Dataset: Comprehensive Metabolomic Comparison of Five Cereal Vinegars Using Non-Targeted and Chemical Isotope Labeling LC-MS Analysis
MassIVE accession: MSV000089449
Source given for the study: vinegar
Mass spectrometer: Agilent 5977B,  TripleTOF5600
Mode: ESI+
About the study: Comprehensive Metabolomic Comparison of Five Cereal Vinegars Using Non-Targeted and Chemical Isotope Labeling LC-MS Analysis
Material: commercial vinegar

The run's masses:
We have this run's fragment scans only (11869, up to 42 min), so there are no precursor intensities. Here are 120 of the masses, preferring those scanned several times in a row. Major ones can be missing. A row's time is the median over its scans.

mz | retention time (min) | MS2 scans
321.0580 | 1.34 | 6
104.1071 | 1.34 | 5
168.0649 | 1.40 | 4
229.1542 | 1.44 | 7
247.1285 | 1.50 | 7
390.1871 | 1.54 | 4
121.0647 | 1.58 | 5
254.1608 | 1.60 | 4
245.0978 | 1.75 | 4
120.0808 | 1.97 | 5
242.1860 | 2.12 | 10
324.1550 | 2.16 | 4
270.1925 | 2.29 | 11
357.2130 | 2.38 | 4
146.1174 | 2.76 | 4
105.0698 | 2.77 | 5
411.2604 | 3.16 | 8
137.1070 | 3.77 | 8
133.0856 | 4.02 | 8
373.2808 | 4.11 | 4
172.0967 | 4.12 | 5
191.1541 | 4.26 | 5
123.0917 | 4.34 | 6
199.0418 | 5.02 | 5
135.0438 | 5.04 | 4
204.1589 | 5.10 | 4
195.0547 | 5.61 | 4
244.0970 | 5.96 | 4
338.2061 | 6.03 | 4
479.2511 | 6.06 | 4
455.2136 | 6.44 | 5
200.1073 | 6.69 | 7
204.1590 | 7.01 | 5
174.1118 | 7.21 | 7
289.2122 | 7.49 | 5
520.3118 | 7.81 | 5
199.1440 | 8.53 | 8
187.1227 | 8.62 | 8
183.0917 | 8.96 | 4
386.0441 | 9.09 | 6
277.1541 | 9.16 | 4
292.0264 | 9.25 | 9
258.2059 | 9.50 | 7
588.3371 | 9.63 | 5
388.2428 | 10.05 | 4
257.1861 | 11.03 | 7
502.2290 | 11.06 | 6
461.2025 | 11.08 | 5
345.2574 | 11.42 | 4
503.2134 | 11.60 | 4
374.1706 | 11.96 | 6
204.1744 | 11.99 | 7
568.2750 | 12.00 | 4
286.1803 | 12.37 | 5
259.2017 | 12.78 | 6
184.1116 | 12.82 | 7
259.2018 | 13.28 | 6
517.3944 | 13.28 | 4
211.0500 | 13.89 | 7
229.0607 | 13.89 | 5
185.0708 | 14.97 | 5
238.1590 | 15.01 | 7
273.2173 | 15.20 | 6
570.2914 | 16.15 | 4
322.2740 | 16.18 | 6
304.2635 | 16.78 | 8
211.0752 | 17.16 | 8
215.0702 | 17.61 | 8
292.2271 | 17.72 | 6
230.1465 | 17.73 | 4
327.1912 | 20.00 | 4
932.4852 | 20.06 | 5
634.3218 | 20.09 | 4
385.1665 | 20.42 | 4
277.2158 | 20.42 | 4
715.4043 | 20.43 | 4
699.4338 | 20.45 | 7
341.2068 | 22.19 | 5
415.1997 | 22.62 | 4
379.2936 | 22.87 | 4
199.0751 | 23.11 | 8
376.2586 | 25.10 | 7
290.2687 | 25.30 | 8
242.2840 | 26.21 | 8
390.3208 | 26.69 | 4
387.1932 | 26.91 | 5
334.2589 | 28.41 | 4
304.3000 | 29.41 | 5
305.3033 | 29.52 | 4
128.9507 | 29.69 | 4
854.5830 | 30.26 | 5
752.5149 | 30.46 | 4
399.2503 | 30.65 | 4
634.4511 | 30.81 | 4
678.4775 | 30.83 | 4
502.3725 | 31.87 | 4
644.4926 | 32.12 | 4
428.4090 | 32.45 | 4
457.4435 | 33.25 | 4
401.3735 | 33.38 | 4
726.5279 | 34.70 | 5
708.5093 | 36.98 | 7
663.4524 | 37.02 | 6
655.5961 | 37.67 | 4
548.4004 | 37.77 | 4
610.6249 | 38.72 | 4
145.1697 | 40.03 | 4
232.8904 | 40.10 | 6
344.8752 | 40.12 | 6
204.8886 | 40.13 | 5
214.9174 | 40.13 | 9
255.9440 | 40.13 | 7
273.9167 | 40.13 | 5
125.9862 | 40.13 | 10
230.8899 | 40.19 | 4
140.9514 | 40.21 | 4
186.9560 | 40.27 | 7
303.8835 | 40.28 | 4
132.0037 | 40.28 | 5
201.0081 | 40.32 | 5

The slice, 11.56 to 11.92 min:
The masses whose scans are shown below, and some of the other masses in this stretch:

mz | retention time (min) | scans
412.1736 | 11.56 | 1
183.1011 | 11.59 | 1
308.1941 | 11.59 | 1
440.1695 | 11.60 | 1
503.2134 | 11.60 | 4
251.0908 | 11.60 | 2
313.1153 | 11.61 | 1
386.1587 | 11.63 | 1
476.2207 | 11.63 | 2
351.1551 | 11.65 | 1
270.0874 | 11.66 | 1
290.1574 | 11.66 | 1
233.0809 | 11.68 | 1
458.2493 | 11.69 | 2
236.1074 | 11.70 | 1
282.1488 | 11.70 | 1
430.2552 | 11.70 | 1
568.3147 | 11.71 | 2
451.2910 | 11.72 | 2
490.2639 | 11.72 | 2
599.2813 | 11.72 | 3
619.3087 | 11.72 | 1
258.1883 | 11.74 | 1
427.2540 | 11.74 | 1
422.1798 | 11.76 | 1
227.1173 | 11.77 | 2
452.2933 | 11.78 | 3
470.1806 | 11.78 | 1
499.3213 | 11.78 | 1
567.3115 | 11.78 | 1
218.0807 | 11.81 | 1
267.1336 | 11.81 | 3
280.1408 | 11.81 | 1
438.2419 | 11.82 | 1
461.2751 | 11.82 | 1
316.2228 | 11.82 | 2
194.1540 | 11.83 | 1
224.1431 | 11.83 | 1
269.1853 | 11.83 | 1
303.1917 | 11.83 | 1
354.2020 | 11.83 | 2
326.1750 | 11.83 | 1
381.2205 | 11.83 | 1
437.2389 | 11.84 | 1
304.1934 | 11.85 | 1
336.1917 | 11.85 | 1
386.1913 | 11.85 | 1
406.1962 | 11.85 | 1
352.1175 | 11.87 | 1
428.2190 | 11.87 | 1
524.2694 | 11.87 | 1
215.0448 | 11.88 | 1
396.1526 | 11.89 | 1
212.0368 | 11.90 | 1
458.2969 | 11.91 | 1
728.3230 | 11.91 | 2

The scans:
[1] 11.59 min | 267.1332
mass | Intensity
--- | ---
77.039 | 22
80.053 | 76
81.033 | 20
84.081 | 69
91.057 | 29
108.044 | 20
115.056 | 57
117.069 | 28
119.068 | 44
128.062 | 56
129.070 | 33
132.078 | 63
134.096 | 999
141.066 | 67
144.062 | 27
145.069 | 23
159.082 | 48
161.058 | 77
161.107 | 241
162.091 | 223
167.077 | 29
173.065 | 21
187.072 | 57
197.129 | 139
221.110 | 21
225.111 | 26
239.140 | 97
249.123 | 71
Tentative formulas, best first: C13H19N2O4+, score 0.88. Top candidate: [M+H]+ of C13H18N2O4. If C13H19N2O4+: fragment formulas: 249.123 C13H17N2O3+, 239.140 C12H19N2O3+, 197.129 C10H17N2O2+, 187.072 C7H11N2O4+, 162.091 C10H12NO+, 161.107 C10H13N2+, 159.082 C11H11O+, 141.066 C6H9N2O2+, 134.096 C9H12N+, 84.081 C5H10N+. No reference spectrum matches.

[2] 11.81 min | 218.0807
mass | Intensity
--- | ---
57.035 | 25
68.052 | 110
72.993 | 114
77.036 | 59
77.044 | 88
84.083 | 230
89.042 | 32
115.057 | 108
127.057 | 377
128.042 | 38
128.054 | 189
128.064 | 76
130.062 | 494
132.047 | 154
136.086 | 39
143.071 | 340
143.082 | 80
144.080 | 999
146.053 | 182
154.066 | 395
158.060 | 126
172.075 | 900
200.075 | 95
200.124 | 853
Best ion formula, uncertain: C12H12NO3+. The call may need more than this one scan.

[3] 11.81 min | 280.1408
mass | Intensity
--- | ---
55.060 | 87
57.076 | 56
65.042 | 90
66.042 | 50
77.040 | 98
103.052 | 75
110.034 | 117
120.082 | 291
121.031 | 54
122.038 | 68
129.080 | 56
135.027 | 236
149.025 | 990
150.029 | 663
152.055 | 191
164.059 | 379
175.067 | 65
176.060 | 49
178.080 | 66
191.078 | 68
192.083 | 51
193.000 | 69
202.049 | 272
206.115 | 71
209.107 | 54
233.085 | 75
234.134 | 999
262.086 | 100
Small ions: 120.082 C8H10N+, 110.034 C4H4N3O+, 77.040 C6H5+. Formula: undetermined. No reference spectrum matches.

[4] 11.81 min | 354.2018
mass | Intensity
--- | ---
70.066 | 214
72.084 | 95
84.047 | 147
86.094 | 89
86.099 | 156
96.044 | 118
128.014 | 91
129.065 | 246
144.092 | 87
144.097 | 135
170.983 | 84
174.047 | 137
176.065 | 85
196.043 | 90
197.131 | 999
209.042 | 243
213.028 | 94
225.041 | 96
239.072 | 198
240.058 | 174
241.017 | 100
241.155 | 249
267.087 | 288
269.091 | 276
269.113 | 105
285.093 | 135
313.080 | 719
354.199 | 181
Best ion formula, uncertain: C17H28N3O5+. This ion alone may not settle the call.

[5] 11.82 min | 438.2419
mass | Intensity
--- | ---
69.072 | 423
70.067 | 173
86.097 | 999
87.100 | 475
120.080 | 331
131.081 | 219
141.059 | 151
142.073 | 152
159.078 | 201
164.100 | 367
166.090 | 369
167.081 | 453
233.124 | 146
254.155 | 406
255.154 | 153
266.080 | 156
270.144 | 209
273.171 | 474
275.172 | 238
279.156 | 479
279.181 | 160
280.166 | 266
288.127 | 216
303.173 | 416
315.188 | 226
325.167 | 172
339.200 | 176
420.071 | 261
Small ions: 86.097 C5H12N+. Formula: undetermined. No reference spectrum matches.

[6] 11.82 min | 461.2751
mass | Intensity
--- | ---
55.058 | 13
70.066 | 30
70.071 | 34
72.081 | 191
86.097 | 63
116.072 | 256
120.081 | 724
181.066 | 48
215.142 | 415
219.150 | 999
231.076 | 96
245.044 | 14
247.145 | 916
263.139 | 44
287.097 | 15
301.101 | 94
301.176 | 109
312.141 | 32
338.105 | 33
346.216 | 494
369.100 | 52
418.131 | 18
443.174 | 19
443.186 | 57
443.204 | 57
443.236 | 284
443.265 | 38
Ion C24H37N4O5+, likely [M+H]+ of C24H36N4O5; structure open. Confidence 0.95. Likely class: Polypeptides.
Ranked candidates for C24H36N4O5 [M+H]+: CC(C)C(NC(=O)C(N)Cc1ccccc1)C(=O)NC(C(=O)N1CCCC1C(=O)O)C(C)C (in silico): 13%; CC(C)C(N)C(=O)NC(Cc1ccccc1)C(=O)NC(C(=O)N1CCCC1C(=O)O)C(C)C (in silico): 3%; not listed: 84%
Assigned peaks: 72.081 = C4H10N+; 86.097 = C5H12N+; 116.072 = C5H10NO2+; 120.081 = C8H10N+; 181.066 = C13H9O+; 219.150 = C13H19N2O+; 231.076 = C12H11N2O3+; 247.145 = C14H19N2O2+; 263.139 = C14H19N2O3+; 301.176 = C14H25N2O5+

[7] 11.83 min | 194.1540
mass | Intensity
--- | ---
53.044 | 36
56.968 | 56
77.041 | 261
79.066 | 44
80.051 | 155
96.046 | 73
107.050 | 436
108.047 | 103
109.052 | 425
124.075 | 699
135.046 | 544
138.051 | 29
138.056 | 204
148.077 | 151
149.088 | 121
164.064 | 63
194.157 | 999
Small ions: 80.051 C5H6N+. Formula: undetermined. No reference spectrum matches.

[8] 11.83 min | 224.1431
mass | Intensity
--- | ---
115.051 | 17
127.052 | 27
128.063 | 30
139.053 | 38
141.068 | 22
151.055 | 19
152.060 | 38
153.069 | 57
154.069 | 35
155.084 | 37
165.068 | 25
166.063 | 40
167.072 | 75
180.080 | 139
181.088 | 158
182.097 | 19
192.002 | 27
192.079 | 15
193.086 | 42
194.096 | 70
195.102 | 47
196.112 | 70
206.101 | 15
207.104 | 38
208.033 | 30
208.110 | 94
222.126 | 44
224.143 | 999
Ion C16H18N+, likely [M+H]+ of C16H17N; structure open.

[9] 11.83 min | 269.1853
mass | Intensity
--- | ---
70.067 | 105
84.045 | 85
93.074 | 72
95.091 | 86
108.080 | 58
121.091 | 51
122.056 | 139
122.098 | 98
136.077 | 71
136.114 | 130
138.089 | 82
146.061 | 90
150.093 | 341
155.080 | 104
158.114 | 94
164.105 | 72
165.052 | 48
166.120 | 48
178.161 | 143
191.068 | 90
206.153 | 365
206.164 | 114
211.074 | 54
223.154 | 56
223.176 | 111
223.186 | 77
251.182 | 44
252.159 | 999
Neutral losses: NH3 to 252.159. Small ions: 84.045 C4H6NO+. Formula: undetermined. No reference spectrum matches.

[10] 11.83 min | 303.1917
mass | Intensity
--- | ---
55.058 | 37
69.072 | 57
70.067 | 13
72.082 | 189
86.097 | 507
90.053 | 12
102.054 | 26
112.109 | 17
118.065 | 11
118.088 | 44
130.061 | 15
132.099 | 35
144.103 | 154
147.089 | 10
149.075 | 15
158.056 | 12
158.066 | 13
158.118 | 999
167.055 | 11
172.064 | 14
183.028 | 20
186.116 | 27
Ion C14H27N2O5+, likely [M+H]+ of C14H26N2O5; structure open. Confidence 0.98.
Assigned peaks: 86.097 = C5H12N+; 144.103 = C7H14NO2+; 158.118 = C8H16NO2+

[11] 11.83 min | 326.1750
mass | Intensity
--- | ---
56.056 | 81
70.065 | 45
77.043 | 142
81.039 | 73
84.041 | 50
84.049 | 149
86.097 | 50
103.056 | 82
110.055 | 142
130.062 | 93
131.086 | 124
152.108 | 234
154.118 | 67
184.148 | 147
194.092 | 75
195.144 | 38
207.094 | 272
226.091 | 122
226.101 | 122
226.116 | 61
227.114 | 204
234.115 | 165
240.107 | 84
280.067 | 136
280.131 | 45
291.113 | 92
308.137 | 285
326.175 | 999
Best ion formula, uncertain: C20H24NO3+.

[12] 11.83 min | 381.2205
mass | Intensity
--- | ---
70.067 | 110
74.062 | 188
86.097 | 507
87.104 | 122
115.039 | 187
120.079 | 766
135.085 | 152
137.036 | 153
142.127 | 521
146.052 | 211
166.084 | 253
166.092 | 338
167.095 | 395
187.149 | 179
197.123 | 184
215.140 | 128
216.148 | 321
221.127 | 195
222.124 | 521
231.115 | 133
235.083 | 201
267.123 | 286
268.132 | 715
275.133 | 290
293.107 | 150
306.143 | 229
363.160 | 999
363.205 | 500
Ion formula C19H30N3O5+; adduct and structure open. The selected precursor is its M+1 isotope peak.

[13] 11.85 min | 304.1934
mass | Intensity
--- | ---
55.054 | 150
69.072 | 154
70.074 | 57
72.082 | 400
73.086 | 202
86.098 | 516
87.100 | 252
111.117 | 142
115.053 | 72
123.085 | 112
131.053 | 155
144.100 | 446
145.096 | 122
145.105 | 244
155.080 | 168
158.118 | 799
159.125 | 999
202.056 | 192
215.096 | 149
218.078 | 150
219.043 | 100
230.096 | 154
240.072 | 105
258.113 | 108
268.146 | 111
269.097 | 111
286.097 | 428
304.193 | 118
Ion formula C14H27N2O5+; adduct and structure open. The selected precursor is its M+1 isotope peak.

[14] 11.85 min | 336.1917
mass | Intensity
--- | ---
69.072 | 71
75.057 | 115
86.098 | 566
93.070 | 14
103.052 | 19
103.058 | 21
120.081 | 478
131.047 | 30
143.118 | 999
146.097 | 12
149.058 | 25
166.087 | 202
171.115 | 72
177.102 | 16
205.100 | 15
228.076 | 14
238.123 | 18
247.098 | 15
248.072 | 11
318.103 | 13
Ion C17H26N3O4+, likely [M+H]+ of C17H25N3O4; structure open. Confidence 0.99.
Ranked candidates for C17H25N3O4 [M+H]+: Gly-Ile-Phe, CCC(C)C(NC(=O)CN)C(=O)NC(Cc1ccccc1)C(=O)O: 22%; Gly-Leu-Phe, CC(C)CC(NC(=O)CN)C(=O)NC(Cc1ccccc1)C(=O)O: 19%; not listed: 59%
Assigned peaks: 120.081 = C8H10N+; 143.118 = C7H15N2O+; 166.087 = C9H12NO2+

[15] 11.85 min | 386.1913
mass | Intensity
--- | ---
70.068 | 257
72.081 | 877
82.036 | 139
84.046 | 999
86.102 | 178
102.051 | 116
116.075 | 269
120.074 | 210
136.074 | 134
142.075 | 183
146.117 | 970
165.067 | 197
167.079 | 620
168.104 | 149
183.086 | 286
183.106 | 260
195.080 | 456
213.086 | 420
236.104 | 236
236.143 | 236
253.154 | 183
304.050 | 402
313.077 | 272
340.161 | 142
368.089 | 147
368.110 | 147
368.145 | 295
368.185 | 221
Best ion formula, uncertain: C17H28N3O7+. Confidence 0.57.
Assigned peaks: 72.081 = C4H10N+; 146.117 = C7H16NO2+; 165.067 = C8H9N2O2+; 183.086 = C6H15O6+; 195.080 = C14H11O+; 213.086 = C9H13N2O4+; 236.104 = C11H14N3O3+; 253.154 = C13H21N2O3+

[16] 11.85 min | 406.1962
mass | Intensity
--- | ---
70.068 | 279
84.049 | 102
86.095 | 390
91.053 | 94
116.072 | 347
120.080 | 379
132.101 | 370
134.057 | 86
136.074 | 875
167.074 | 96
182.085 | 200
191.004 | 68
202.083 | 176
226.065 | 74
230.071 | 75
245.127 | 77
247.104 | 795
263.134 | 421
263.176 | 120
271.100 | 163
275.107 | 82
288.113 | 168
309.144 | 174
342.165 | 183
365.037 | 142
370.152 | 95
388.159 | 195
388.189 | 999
Best ion formula, uncertain: C20H28N3O6+. Confidence 0.78.
Assigned peaks: 116.072 = C5H10NO2+; 120.080 = C8H10N+; 132.101 = C6H14NO2+; 134.057 = C3H8N3O3+; 202.083 = C7H12N3O4+; 245.127 = C14H17N2O2+; 263.176 = C15H23N2O2+; 275.107 = C19H15O2+; 288.113 = C18H14N3O+; 309.144 = C15H21N2O5+; 342.165 = C15H24N3O6+; 388.189 = C20H26N3O5+

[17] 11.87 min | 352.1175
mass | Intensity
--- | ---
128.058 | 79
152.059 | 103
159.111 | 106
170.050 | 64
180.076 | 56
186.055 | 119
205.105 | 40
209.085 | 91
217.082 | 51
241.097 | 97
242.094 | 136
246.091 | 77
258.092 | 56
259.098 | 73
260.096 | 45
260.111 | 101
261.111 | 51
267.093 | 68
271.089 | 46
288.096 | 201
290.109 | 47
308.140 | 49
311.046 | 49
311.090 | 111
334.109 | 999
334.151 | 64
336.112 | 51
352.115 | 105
Best ion formula, uncertain: C20H18NO5+. Confidence 0.80.
Assigned peaks: 186.055 = C11H8NO2+; 246.091 = C17H12NO+; 258.092 = C18H12NO+; 259.098 = C15H15O4+; 311.090 = C18H15O5+; 334.109 = C20H16NO4+; 352.115 = precursor

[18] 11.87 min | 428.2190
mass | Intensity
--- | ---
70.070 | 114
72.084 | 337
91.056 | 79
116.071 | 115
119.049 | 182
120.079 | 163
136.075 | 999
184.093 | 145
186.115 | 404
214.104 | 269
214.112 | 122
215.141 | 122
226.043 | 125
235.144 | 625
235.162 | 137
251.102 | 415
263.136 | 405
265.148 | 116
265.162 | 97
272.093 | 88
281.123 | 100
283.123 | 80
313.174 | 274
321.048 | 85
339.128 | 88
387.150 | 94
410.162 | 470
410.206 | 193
Best ion formula, uncertain: C23H30N3O5+. Confidence 0.57.
Ranked candidates for C23H29N3O5 [M+H]+: Tyr-Val-Phe, CC(C)C(NC(=O)C(N)Cc1ccc(O)cc1)C(=O)NC(Cc1ccccc1)C(=O)O: 22%; Phe-Tyr-Val, CC(C)C(NC(=O)C(Cc1ccc(O)cc1)NC(=O)C(N)Cc1ccccc1)C(=O)O: 5%; Val-Tyr-Phe, CC(C)C(N)C(=O)NC(Cc1ccc(O)cc1)C(=O)NC(Cc1ccccc1)C(=O)O: 4%; Tyr-Phe-Val, CC(C)C(NC(=O)C(Cc1ccccc1)NC(=O)C(N)Cc1ccc(O)cc1)C(=O)O: 4%; not listed: 65%
Assigned peaks: 116.071 = C5H10NO2+; 119.049 = C8H7O+; 136.075 = C8H10NO+; 184.093 = C4H14N3O5+; 215.141 = C10H19N2O3+; 235.144 = C13H19N2O2+; 251.102 = C12H15N2O4+; 272.093 = C15H14NO4+; 283.123 = C20H15N2+; 313.174 = C15H25N2O5+; 410.206 = C23H28N3O4+

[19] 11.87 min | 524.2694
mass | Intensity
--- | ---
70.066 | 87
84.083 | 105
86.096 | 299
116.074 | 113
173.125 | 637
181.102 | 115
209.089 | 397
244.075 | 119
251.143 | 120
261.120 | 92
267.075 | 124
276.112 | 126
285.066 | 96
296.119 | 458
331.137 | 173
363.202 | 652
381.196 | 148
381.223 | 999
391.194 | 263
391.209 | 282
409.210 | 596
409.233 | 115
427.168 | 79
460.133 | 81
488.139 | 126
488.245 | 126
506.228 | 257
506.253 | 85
Small ions: 86.096 C5H12N+, 70.066 C4H8N+. Formula: undetermined. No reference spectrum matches.

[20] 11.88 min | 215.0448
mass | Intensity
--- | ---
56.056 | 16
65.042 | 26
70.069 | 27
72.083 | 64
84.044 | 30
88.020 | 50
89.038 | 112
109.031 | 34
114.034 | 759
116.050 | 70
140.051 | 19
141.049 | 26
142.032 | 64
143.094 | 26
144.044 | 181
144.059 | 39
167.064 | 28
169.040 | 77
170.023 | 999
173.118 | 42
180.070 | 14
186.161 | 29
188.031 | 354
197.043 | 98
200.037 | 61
Best ion formula, uncertain: C11H7N2O3+. Confidence 0.69.
Assigned peaks: 89.038 = C7H5+; 116.050 = C8H6N+; 144.044 = C9H6NO+

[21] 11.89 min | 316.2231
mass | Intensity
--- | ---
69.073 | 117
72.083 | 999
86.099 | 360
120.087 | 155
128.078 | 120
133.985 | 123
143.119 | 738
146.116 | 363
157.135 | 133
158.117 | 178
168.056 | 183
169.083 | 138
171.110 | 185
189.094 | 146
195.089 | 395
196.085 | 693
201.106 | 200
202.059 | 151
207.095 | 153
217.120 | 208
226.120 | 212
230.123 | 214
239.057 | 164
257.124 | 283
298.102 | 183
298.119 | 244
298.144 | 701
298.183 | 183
Small ions: 157.135 C8H17N2O+, 143.119 C7H15N2O+. Formula: undetermined. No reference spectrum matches.

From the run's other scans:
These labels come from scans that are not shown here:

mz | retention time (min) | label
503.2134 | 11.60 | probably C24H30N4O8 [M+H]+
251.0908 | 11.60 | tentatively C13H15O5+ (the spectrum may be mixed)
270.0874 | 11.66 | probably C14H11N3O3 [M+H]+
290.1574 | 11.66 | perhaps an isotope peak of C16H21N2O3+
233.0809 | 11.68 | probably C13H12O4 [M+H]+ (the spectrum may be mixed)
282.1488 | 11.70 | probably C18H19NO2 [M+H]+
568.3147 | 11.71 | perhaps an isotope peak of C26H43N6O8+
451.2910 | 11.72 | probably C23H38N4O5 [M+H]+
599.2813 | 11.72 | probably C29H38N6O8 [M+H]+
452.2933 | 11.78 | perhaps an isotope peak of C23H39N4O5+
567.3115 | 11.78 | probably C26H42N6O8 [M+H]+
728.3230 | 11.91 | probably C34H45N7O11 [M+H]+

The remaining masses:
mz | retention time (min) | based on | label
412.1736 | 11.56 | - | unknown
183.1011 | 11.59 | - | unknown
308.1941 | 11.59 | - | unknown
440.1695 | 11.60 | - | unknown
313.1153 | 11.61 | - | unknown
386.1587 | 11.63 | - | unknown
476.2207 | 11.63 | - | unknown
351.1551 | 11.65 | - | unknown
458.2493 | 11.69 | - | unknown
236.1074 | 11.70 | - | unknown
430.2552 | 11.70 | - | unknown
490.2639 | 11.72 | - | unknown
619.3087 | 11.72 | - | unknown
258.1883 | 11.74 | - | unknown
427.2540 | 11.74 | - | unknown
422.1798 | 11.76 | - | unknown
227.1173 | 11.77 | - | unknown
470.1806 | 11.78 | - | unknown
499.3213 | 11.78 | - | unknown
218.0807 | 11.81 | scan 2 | tentatively C12H12NO3+
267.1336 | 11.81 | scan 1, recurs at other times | unknown (perhaps background, or a peak's tail)
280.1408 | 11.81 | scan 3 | unknown
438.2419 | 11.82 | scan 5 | unknown
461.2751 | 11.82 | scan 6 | probably C24H36N4O5 [M+H]+
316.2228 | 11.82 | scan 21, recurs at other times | unknown (perhaps background, or a peak's tail)
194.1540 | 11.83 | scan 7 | unknown
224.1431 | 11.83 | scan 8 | probably C16H17N [M+H]+
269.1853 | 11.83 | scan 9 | unknown
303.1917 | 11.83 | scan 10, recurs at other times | probably C14H26N2O5 [M+H]+ (perhaps background, or a peak's tail)
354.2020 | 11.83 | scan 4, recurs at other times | tentatively C17H28N3O5+ (perhaps background, or a peak's tail)
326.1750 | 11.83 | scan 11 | tentatively C20H24NO3+
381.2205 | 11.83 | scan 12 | perhaps an isotope peak of C19H30N3O5+
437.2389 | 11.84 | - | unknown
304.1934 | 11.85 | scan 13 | perhaps an isotope peak of C14H27N2O5+
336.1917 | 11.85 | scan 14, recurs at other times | probably C17H25N3O4 [M+H]+ (perhaps background, or a peak's tail)
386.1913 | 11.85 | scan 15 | tentatively C17H28N3O7+
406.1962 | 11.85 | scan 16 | tentatively C20H28N3O6+
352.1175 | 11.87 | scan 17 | tentatively C20H18NO5+
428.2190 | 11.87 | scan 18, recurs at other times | tentatively C23H30N3O5+ (perhaps background, or a peak's tail)
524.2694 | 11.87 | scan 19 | unknown
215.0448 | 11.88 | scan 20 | tentatively C11H7N2O3+
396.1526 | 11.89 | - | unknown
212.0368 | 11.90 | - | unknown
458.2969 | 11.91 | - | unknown